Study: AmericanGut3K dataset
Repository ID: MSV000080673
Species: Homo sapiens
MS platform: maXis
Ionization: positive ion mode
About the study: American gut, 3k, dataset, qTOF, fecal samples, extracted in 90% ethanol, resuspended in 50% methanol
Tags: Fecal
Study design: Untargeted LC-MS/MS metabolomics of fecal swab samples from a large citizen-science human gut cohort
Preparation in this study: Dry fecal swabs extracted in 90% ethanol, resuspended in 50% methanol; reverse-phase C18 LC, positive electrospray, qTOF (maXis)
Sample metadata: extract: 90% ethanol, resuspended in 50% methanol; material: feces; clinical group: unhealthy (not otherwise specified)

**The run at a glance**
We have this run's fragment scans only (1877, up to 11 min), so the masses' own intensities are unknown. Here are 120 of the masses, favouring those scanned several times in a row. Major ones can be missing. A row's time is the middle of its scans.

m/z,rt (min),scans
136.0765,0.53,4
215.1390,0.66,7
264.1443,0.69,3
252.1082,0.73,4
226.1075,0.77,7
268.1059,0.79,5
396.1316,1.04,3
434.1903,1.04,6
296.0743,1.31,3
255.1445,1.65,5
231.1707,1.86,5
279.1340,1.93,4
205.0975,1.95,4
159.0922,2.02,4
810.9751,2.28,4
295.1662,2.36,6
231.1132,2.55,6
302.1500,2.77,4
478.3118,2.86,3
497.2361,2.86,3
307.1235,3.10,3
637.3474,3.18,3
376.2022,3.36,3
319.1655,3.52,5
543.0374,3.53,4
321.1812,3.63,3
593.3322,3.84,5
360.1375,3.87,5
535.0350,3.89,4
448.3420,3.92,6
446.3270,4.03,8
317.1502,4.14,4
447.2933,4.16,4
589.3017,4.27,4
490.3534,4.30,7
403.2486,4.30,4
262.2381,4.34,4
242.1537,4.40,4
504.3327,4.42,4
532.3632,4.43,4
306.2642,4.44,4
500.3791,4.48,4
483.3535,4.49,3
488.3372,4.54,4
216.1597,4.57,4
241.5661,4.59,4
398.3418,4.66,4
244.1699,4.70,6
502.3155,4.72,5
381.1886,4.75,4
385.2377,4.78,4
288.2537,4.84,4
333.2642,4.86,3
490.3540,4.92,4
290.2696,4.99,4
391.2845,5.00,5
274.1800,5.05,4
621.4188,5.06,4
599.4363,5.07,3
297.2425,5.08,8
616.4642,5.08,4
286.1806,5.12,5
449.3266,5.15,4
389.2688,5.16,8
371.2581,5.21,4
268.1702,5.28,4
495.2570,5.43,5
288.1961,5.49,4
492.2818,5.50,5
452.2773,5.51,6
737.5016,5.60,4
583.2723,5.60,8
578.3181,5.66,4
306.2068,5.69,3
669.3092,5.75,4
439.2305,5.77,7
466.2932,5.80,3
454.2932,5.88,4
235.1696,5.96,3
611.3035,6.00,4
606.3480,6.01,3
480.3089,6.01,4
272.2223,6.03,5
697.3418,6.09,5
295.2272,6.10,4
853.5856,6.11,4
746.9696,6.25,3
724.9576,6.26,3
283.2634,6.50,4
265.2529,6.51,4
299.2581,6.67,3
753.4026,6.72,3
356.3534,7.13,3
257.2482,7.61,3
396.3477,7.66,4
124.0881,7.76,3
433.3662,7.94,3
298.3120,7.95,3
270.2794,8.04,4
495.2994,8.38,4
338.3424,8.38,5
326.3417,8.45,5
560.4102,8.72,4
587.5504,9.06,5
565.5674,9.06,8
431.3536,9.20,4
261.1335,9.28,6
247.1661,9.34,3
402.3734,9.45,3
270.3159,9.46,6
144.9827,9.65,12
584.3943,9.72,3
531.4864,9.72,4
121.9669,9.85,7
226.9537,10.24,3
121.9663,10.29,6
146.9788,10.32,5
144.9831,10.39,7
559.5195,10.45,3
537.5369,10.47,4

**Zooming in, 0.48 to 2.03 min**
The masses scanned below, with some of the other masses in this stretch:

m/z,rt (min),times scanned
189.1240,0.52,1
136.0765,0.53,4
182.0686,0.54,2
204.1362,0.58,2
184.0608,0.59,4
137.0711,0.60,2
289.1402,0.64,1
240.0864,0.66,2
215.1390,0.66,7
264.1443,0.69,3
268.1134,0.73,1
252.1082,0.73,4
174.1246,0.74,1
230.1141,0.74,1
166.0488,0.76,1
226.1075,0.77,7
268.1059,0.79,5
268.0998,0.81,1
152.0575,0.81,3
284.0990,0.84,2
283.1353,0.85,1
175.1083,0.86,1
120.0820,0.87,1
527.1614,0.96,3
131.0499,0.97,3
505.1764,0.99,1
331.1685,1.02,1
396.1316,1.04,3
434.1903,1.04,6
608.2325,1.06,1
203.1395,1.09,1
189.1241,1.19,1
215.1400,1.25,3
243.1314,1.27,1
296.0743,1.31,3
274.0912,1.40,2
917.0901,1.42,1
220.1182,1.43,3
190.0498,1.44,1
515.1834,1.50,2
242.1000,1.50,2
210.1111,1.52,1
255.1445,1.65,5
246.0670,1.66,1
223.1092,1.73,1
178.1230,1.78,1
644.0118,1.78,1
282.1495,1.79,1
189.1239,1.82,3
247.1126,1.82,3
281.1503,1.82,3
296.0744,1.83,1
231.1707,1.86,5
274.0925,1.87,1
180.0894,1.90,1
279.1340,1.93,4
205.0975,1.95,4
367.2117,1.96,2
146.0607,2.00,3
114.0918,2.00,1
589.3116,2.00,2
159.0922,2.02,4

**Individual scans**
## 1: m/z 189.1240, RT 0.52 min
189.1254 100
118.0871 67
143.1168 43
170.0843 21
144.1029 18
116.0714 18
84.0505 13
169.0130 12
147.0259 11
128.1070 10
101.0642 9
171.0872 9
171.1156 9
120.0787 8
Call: C8H17N2O3+; most likely C8H16N2O3 as [M+H]+. No structure assigned.

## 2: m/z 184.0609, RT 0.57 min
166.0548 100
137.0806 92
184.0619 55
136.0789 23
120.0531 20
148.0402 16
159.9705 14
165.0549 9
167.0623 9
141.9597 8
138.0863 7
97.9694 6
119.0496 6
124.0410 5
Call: Tentative composition C8H10NO4+. Some main peaks are unassigned, so the spectrum may be mixed.

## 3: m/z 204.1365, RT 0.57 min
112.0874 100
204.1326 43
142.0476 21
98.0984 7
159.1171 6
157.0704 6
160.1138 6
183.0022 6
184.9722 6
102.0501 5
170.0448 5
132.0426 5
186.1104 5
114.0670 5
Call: By mass alone: 112.0874 C5H10N3+.

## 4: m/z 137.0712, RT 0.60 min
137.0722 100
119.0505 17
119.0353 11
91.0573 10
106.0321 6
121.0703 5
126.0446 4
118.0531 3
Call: Tentative composition C7H9N2O+. This scan alone may not settle the call.

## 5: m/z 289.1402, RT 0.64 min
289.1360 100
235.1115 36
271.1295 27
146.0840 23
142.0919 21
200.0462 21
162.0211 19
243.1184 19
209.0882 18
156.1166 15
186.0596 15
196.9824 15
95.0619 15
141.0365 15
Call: No annotation.

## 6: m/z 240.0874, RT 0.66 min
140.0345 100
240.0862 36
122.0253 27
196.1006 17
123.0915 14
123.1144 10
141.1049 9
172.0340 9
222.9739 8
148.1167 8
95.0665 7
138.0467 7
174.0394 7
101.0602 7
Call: C11H14NO5+; most likely C11H13NO5 as [M+H]+. No structure assigned. This scan alone may not settle the call. Estimated probability 0.80.

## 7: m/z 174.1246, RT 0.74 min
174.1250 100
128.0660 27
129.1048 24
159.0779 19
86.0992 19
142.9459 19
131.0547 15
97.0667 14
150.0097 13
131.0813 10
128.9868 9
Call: Tentative composition C7H16N3O2+. This scan alone may not settle the call.

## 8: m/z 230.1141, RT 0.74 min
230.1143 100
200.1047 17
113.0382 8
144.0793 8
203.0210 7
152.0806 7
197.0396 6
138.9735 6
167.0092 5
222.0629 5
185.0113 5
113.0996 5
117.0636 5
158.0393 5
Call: Precursor loses CH2O to 200.1047.

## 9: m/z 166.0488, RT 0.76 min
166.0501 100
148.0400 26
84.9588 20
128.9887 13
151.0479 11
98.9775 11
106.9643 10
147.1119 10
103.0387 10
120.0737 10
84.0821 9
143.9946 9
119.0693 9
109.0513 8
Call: Precursor loses H2O to 148.0400. By mass alone: 109.0513 C4H5N4+.

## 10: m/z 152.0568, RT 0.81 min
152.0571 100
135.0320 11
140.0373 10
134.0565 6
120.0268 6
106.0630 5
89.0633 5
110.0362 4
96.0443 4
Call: Composition C5H6N5O+; not identified further.

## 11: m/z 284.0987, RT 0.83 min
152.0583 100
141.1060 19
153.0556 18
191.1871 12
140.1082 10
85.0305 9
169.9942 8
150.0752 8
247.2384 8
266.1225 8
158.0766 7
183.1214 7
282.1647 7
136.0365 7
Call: Composition C10H14N5O5+; not identified further. Estimated probability 0.94.

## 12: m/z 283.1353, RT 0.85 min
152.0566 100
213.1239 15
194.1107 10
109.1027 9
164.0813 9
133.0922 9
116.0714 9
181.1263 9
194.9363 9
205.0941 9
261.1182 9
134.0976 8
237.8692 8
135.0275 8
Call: Not annotated.

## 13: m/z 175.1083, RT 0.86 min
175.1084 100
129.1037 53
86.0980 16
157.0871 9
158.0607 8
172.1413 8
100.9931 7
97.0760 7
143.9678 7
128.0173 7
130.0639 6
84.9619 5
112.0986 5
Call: Precursor loses CH2O2 to 129.1037. By mass alone: 97.0760 C5H9N2+.

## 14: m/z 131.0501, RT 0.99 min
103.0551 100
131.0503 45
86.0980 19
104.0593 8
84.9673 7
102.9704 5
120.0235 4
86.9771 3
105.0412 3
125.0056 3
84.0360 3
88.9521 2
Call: Precursor loses CO to 103.0551. By mass alone: 103.0551 C8H7+.

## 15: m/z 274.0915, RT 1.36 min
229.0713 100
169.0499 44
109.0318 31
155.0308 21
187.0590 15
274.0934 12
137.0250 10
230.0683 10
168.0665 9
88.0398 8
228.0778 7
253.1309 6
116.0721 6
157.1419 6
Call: Precursor loses CH3NO to 229.0713. By mass alone: 168.0665 C8H10NO3+, 88.0398 C3H6NO2+.

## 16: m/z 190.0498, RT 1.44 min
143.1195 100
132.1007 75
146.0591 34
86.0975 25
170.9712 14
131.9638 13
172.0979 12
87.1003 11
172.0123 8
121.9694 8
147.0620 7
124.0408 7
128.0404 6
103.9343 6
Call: Tentative composition C10H8NO3+. This scan alone may not settle the call. Some main peaks are unassigned, so the spectrum may be mixed.

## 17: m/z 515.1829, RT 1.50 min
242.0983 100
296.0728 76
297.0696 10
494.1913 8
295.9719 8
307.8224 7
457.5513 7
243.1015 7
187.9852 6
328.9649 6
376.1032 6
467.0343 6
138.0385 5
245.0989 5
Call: Formula candidates: C19H36N2O10PS+, score 0.12; C24H32N2NaO7S+, score 0.09.

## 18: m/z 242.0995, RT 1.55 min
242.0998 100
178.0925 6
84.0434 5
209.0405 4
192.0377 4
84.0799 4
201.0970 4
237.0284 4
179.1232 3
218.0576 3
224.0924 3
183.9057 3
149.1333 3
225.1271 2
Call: Composition C9H17NNaO5+; not identified further. This ion alone may not settle the call.

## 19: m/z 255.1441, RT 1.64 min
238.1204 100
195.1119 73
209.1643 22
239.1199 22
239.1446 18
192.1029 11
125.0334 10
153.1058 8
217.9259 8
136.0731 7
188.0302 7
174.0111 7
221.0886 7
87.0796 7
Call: Tentative composition C11H19N4O3+. This scan alone may not settle the call.

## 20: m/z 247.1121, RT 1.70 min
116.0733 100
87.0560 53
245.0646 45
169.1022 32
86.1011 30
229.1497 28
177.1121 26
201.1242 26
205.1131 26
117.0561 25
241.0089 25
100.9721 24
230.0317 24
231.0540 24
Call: By mass alone: 169.1022 C13H13+, 87.0560 C3H7N2O+.

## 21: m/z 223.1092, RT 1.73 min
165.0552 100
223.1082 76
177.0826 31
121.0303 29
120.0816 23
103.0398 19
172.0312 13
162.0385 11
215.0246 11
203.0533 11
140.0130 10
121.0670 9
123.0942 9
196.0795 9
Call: By mass alone: 120.0816 C8H10N+, 103.0398 C4H7O3+. Often a marker: 120.0816 (phenylalanine immonium); isomers are possible.

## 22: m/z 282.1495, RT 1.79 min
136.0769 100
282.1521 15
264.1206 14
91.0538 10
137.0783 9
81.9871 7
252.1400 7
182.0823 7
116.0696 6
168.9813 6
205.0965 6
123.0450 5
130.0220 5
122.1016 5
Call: Fragment formulas: 252.1400 C17H18NO+, 136.0769 C8H10NO+, 123.0450 C7H7O2+, 91.0538 C7H7+. Tentative composition C18H20NO2+. Estimated probability 0.53.

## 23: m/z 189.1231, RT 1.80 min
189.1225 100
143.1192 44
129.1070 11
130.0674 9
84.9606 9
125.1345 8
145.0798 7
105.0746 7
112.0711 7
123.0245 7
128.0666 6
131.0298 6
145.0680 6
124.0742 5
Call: Formula candidates: C8H17N2O3+, score 0.21. Precursor loses CH2O2 to 143.1192. By mass alone: 143.1192 C7H15N2O+.

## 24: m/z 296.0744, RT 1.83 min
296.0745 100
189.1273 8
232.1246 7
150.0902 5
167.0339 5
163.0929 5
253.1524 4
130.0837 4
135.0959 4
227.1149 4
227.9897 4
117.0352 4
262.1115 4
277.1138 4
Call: Tentative composition C11H15NNaO7+. This ion alone may not settle the call.

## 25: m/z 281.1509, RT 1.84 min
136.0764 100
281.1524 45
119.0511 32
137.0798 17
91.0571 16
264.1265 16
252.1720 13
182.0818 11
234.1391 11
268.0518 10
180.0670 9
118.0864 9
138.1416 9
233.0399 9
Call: Assigned product ions: 182.0818 C9H12NO3+, 180.0670 C9H10NO3+, 136.0764 C8H10NO+, 118.0864 C5H12NO2+. C14H21N2O4+; most likely C14H20N2O4 as [M+H]+. No structure assigned. Estimated probability 0.77. Class: Carboxylic acids and derivatives.

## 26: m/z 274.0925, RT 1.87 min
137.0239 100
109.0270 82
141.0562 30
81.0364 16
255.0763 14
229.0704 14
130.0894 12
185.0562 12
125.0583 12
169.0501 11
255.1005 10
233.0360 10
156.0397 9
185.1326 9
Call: Tentative composition C11H16NO7+.

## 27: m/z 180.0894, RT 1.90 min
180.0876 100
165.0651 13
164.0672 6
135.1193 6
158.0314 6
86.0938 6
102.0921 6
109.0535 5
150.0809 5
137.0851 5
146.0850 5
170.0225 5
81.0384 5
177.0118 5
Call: Precursor loses HNCO to 137.0851. By mass alone: 102.0921 C5H12NO+.

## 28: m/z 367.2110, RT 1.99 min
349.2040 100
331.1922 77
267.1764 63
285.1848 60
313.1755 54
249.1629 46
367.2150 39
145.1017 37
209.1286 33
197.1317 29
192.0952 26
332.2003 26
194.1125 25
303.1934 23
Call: Assigned product ions: 349.2040 C20H29O5+, 331.1922 C20H27O4+, 267.1764 C19H23O+, 145.1017 C11H13+. C20H31O6+; most likely C20H30O6 as [M+H]+. No structure assigned.

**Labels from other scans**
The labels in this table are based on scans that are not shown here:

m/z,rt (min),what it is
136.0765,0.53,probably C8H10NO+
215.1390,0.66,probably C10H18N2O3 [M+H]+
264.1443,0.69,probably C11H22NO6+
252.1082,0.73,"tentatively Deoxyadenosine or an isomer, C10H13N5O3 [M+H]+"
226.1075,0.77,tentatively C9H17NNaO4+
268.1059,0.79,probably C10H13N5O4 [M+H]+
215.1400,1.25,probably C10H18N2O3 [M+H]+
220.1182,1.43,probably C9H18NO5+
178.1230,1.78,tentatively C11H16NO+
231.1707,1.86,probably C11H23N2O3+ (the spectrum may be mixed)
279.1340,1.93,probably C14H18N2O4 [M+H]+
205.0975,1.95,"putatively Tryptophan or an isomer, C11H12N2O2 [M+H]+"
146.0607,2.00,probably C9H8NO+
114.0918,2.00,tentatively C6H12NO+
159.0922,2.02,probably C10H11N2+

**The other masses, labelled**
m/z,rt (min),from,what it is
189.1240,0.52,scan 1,probably C8H16N2O3 [M+H]+
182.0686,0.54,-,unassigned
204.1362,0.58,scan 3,unassigned
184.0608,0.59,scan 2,tentatively C8H10NO4+ (the spectrum may be mixed)
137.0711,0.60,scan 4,tentatively C7H9N2O+
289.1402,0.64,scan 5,unassigned
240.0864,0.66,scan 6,probably C11H13NO5 [M+H]+
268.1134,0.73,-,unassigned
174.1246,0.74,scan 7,tentatively C7H16N3O2+
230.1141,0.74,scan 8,unassigned
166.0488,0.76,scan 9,unassigned
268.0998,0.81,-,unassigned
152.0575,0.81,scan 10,probably C5H6N5O+
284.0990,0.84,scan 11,C10H14N5O5+
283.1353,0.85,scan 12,unassigned
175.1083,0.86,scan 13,unassigned
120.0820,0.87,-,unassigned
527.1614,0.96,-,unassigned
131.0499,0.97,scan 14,unassigned
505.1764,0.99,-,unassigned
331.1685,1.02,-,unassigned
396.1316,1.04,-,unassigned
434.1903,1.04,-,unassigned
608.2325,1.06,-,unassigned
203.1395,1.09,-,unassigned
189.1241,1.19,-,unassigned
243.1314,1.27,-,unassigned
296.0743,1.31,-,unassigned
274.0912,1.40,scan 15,unassigned
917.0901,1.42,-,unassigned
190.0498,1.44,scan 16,tentatively C10H8NO3+ (the spectrum may be mixed)
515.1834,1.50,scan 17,unassigned
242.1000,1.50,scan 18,probably C9H17NNaO5+
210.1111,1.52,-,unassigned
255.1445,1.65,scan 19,tentatively C11H19N4O3+
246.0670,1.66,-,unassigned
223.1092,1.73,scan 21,unassigned
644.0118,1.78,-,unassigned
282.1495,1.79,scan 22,tentatively C18H20NO2+
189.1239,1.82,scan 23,unassigned
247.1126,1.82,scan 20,unassigned
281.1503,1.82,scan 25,probably C14H20N2O4 [M+H]+
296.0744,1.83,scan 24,tentatively C11H15NNaO7+
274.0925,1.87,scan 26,tentatively C11H16NO7+
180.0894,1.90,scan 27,unassigned
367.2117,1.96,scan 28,probably C20H30O6 [M+H]+
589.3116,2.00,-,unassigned